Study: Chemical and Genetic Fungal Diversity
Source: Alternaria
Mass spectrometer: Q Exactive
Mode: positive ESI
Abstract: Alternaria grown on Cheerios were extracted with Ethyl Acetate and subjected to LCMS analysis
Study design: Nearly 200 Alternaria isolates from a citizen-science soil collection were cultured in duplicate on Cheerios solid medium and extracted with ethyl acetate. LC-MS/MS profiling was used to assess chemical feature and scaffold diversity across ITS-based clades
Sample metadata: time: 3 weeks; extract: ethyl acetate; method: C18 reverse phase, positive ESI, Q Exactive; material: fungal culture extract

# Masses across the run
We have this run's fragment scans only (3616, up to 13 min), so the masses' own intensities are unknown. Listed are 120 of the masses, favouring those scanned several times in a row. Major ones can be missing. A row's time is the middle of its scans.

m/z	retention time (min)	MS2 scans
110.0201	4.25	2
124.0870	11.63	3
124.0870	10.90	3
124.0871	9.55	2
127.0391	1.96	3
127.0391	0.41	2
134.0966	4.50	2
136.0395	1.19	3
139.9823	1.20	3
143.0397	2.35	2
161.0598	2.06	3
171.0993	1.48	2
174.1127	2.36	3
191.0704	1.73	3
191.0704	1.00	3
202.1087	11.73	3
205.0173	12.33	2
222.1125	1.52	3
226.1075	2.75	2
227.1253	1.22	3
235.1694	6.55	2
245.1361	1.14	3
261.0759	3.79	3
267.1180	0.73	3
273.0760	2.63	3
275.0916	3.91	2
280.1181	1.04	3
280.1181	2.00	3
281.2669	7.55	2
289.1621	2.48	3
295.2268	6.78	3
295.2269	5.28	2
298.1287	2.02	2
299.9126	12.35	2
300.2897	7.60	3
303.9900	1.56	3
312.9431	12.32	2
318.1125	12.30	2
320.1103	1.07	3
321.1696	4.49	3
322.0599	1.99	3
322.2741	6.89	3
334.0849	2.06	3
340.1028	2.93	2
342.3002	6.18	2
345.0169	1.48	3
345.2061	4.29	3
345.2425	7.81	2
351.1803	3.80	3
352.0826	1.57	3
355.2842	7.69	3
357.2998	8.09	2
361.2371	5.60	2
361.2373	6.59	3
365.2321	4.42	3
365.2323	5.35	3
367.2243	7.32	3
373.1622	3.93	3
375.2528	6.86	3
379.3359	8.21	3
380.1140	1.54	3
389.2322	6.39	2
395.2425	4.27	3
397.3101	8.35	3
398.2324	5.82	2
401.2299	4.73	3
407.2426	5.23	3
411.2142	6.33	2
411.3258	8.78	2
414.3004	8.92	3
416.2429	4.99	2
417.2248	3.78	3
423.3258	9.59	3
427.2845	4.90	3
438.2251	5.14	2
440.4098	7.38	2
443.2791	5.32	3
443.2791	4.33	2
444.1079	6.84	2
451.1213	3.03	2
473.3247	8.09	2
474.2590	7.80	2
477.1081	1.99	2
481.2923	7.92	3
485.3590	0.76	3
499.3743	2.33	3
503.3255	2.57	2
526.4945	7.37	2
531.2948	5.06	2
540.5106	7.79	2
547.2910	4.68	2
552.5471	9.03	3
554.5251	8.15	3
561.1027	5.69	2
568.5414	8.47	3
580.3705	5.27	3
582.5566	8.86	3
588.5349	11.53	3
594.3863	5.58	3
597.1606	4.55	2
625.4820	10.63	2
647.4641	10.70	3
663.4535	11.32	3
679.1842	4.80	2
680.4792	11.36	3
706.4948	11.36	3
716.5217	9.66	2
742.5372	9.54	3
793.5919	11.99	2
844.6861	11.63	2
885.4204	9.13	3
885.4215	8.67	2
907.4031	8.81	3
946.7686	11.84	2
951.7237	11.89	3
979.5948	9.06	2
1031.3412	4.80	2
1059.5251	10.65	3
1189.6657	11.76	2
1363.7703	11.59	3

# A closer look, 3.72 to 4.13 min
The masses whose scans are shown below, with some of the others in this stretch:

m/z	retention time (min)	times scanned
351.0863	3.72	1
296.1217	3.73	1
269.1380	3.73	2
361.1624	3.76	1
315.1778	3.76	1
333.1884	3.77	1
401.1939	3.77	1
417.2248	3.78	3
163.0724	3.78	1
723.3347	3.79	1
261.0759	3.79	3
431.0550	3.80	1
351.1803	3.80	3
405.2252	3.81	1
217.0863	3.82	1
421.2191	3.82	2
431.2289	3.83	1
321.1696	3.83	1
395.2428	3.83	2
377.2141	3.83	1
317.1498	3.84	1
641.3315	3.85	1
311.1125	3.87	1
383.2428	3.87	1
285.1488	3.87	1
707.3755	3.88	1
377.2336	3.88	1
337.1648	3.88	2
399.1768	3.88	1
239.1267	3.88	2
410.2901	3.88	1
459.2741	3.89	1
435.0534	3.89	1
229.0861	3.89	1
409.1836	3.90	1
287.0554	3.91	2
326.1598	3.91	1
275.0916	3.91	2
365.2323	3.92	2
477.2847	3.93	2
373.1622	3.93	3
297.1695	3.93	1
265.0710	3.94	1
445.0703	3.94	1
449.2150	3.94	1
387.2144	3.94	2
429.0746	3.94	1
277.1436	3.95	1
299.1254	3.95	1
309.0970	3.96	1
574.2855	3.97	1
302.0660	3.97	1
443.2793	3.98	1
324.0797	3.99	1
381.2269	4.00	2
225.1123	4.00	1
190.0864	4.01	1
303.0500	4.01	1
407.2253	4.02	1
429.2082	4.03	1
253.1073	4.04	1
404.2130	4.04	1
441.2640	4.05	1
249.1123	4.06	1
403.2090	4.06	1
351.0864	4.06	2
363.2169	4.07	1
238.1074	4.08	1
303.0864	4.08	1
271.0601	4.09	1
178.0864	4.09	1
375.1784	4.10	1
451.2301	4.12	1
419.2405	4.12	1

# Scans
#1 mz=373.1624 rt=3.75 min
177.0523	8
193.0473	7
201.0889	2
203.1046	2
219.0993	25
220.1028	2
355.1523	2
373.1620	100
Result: C19H26NaO6+; most likely C19H26O6 as [M+Na]+. No structure assigned.

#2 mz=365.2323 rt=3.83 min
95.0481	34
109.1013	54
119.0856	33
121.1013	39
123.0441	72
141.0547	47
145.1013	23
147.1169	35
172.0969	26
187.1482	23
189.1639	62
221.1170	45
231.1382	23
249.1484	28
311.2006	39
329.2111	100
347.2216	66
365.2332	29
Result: Composition C21H33O5+; not identified further.

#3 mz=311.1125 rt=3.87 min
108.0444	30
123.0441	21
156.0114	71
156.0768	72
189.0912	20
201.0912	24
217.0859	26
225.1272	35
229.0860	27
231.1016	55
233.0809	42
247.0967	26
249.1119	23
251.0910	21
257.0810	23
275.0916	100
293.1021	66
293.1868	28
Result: C15H19O7+; most likely C15H18O7 as [M+H]+. No structure assigned.

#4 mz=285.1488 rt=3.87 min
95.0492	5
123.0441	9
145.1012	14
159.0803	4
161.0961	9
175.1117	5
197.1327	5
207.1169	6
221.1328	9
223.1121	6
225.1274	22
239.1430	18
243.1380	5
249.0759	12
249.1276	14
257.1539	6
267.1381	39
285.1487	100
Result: Composition C18H21O3+; not identified further.

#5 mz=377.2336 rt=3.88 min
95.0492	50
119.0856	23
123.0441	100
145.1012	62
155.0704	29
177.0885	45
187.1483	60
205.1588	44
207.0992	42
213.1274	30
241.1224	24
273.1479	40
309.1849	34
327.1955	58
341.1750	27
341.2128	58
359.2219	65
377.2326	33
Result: Mass differences fit 2 H2O to 341.2128. C22H33O5+; most likely C22H32O5 as [M+H]+. No structure assigned.

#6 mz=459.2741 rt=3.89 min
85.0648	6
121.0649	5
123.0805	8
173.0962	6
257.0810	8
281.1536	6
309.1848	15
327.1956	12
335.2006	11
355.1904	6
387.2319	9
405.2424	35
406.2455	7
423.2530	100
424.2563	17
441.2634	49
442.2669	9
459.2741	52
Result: Composition C27H39O6+; not identified further.

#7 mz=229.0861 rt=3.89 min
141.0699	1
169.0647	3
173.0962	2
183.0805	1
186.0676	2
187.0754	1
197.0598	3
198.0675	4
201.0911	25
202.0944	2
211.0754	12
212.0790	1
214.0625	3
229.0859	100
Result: Composition C14H13O3+; not identified further.

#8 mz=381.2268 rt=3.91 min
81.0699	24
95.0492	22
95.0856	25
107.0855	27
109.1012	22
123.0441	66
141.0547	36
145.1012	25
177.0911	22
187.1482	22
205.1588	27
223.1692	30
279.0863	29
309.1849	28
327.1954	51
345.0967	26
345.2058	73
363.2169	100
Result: Composition C21H33O6+; not identified further.

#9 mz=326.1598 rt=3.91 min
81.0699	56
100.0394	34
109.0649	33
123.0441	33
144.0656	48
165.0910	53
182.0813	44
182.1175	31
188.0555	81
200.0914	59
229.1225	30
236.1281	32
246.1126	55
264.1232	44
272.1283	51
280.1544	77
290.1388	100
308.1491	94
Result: C16H24NO6+; most likely C16H23NO6 as [M+H]+. No structure assigned.

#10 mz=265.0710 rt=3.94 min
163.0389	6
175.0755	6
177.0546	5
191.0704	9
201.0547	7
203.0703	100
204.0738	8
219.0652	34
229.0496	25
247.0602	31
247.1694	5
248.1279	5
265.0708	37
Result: C13H13O6+; most likely C13H12O6 as [M+H]+. No structure assigned.

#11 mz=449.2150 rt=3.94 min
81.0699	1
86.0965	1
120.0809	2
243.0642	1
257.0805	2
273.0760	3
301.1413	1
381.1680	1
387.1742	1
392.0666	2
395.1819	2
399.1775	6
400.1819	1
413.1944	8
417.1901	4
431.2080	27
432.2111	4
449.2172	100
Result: Mass differences fit CH4O to 417.1901, 2 H2O to 413.1944. Best ion formula, uncertain: C22H34NaO8+.

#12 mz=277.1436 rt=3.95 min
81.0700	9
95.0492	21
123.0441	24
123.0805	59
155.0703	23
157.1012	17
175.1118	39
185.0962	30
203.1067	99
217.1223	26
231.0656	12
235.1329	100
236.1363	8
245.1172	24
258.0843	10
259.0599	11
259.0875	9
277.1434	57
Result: Composition C16H21O4+; not identified further.

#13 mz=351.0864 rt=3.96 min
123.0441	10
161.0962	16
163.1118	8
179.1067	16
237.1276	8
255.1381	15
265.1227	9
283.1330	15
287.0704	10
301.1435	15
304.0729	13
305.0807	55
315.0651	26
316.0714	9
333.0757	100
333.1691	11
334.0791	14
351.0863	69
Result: Mass differences fit H2O to 333.0757, 2 H2O to 315.0651, CH2O2 to 305.0807. C20H15O6+; most likely C20H14O6 as [M+H]+. No structure assigned.
Possible structures for C20H14O6 [M+H]+ (probability):
Stemphyltoxin II, O=C1CCC2(O)c3c(ccc(O)c31)-c1ccc(O)c3c1C2C1OC1C3=O, p=10%
O=C1C=Cc2c3c4c(c(O)ccc4c4ccc(O)c1c24)C(O)C(O)C3O, p=9%
Alteichin, O=C1CC(O)C2c3c(ccc(O)c31)-c1ccc(O)c3c1C2(O)C=CC3=O, p=4%
something else, p=77%

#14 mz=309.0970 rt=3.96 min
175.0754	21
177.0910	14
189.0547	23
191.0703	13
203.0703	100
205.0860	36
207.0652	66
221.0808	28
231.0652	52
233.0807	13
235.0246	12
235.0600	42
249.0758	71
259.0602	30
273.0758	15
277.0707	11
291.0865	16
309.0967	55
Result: Composition C15H17O7+; not identified further.

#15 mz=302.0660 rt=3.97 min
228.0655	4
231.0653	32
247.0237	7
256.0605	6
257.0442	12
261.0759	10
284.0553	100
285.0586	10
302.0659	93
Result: C15H12NO6+; most likely C15H11NO6 as [M+H]+. No structure assigned.

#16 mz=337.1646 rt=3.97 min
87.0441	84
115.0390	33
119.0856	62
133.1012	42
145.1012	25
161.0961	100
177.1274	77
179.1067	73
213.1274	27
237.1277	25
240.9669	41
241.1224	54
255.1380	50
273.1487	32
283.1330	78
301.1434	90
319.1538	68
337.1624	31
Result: C18H25O6+; most likely C18H24O6 as [M+H]+. No structure assigned.

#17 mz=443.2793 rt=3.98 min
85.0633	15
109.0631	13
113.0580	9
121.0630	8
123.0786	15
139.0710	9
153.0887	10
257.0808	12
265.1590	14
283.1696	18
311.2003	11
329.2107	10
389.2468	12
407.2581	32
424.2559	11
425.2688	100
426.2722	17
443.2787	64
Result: Mass differences fit H2O to 425.2688, 2 H2O to 407.2581, 3 H2O to 389.2468. Composition C27H39O5+; not identified further. A better scan would help confirm this.

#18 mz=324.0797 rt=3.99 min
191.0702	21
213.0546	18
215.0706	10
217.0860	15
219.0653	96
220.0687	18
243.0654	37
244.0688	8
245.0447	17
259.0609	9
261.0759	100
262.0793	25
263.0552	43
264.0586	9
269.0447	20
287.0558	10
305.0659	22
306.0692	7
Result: Probably not a sample metabolite as such: calcium adduct ion, CaC10H22NO6S+.

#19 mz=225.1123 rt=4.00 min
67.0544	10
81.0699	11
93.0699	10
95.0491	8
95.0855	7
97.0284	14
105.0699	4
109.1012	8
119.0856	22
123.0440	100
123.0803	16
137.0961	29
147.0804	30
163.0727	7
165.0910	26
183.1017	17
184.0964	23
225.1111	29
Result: Composition C12H17O4+; not identified further.

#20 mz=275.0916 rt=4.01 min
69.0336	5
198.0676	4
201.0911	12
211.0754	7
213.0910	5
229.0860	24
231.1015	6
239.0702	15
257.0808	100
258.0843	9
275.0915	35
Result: Comes out with scan 3, and the two masses fit one molecule, C15H18O7, as [M+H]+ there and [M+H-2H2O]+ here. So this ion is probably C15H15O5+.

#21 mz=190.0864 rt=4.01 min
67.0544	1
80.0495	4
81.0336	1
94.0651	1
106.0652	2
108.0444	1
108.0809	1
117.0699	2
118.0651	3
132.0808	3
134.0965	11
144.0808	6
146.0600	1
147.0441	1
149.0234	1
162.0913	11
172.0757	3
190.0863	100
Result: Composition C11H12NO2+; not identified further.

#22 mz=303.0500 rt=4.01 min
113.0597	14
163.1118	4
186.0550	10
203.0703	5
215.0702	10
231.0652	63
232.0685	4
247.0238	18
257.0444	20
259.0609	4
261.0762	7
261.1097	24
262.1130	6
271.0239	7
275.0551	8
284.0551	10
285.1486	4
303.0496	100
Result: Composition C15H11O7+; not identified further.

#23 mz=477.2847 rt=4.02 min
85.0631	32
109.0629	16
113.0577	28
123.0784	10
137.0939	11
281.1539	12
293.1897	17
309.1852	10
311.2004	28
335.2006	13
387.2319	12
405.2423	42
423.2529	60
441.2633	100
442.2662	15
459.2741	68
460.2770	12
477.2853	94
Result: Composition C27H41O7+; not identified further.

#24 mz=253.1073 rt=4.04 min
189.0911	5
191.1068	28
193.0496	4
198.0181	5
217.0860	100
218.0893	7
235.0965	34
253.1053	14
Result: C13H17O5+; most likely C13H16O5 as [M+H]+. No structure assigned.

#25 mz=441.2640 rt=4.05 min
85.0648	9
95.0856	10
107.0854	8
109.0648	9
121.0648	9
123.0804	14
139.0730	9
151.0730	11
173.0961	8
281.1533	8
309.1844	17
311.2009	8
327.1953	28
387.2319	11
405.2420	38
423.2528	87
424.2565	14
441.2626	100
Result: Composition C27H37O5+; not identified further.

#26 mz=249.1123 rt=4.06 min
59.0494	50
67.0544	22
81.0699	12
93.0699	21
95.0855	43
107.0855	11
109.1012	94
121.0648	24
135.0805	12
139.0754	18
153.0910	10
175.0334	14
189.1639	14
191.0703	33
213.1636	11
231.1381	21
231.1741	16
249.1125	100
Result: Composition C14H17O4+; not identified further.

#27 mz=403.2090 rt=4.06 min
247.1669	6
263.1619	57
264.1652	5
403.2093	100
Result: C21H32NaO6+; most likely C21H32O6 as [M+Na]+. No structure assigned.

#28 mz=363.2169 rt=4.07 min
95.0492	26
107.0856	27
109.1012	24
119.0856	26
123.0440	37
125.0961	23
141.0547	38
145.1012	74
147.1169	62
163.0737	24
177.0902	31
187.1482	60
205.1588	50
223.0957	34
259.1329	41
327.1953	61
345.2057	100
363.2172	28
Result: Composition C21H31O5+; not identified further.

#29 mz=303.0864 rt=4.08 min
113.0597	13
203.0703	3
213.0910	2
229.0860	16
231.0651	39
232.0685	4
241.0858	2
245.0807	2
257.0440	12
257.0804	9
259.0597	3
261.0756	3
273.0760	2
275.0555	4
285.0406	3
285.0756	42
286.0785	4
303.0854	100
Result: C16H15O6+; most likely C16H14O6 as [M+H]+. No structure assigned.

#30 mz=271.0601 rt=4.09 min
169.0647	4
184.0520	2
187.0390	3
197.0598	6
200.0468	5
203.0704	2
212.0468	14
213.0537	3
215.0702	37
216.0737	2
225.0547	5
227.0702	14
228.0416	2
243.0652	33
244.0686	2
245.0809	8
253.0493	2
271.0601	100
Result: Composition C15H11O5+; not identified further.

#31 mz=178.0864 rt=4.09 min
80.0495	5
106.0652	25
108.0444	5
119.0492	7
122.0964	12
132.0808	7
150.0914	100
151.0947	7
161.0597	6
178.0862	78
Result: Composition C10H12NO2+; not identified further. Possibly formed in the source.

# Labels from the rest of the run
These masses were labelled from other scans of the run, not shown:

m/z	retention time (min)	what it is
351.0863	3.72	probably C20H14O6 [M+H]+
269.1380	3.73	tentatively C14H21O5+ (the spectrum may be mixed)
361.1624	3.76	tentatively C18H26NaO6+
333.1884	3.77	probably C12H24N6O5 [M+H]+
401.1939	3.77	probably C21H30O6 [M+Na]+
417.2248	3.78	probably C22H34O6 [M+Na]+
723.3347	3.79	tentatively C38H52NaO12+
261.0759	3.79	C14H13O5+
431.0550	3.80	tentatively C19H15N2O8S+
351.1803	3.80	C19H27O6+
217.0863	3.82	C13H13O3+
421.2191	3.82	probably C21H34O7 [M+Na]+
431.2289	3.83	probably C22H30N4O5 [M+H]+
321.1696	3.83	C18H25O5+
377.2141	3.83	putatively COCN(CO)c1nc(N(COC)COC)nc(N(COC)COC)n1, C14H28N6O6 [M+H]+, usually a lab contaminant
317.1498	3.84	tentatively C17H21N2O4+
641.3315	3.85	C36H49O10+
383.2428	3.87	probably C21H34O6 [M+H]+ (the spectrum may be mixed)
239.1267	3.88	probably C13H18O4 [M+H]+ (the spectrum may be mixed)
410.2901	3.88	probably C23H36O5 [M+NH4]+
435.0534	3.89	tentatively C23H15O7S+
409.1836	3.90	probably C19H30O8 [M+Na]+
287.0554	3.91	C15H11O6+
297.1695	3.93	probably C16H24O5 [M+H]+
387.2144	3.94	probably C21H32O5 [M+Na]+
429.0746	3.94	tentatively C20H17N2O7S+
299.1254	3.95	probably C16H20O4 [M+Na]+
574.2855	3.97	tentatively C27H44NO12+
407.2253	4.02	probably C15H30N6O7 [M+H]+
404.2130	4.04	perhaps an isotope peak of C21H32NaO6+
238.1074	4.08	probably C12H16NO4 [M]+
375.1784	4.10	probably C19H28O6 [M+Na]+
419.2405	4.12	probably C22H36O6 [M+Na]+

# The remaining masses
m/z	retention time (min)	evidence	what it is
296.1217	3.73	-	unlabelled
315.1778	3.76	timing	probably [M+H-H2O]+ of the molecule that gives 333.1884 (C12H24N6O5)
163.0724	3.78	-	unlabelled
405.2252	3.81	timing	probably [M+Na]+ of the molecule that gives 383.2428 (C21H34O6)
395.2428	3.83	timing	probably [M+H]+ of the molecule that gives 417.2248 (C22H34O6)
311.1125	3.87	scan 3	probably C15H18O7 [M+H]+
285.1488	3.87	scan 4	C18H21O3+
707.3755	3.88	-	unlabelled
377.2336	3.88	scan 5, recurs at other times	probably C22H32O5 [M+H]+ (perhaps background, or a peak's tail)
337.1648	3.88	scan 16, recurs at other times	probably C18H24O6 [M+H]+ (perhaps background, or a peak's tail)
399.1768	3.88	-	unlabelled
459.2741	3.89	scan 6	C27H39O6+
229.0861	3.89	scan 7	C14H13O3+
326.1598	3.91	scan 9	probably C16H23NO6 [M+H]+
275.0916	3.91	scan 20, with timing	probably [M+H-2H2O]+ of the molecule that gives 311.1125 (C15H18O7)
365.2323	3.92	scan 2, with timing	probably [M+H-H2O]+ of the molecule that gives 383.2428 (C21H34O6)
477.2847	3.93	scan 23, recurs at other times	C27H41O7+ (perhaps background, or a peak's tail)
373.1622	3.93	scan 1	probably C19H26O6 [M+Na]+
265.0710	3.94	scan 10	probably C13H12O6 [M+H]+
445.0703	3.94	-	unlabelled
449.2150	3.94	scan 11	tentatively C22H34NaO8+
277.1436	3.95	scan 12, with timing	probably [M+H]+ of the molecule that gives 299.1254 (C16H20O4)
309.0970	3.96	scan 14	C15H17O7+
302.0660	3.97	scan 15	probably C15H11NO6 [M+H]+
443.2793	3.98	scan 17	probably C27H39O5+
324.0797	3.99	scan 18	probably a calcium adduct ion
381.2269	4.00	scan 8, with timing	probably [M+H]+ of the molecule that gives 403.2090 (C21H32O6)
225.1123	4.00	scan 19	C12H17O4+
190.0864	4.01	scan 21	C11H12NO2+
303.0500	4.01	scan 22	C15H11O7+
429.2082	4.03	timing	probably [M+Na]+ of the molecule that gives 407.2253 (C15H30N6O7)
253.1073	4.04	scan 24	probably C13H16O5 [M+H]+
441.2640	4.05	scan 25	C27H37O5+
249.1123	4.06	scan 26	C14H17O4+
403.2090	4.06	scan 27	probably C21H32O6 [M+Na]+
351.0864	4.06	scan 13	probably C20H14O6 [M+H]+
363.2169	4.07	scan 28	C21H31O5+
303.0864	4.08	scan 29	probably C16H14O6 [M+H]+
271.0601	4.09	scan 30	C15H11O5+
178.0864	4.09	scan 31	C10H12NO2+
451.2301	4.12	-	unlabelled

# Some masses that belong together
- At 3.77 min, 2 masses probably come from one molecule, C12H24N6O5: 333.1884 [M+H]+ and 315.1778 [M+H-H2O]+.
- At 3.78 min, 2 masses probably come from one molecule, C22H34O6: 417.2248 [M+Na]+ and 395.2428 [M+H]+.
- At 3.87 min, 2 masses probably come from one molecule, C15H18O7: 311.1125 [M+H]+ and 275.0916 [M+H-2H2O]+.
- At 3.87 min, 3 masses probably come from one molecule, C21H34O6: 383.2428 [M+H]+, 405.2252 [M+Na]+ and 365.2323 [M+H-H2O]+.
- At 3.95 min, 2 masses probably come from one molecule, C16H20O4: 299.1254 [M+Na]+ and 277.1436 [M+H]+.
- At 4.02 min, 2 masses probably come from one molecule, C15H30N6O7: 407.2253 [M+H]+ and 429.2082 [M+Na]+.
- At 4.06 min, 2 masses probably come from one molecule, C21H32O6: 403.2090 [M+Na]+ and 381.2269 [M+H]+.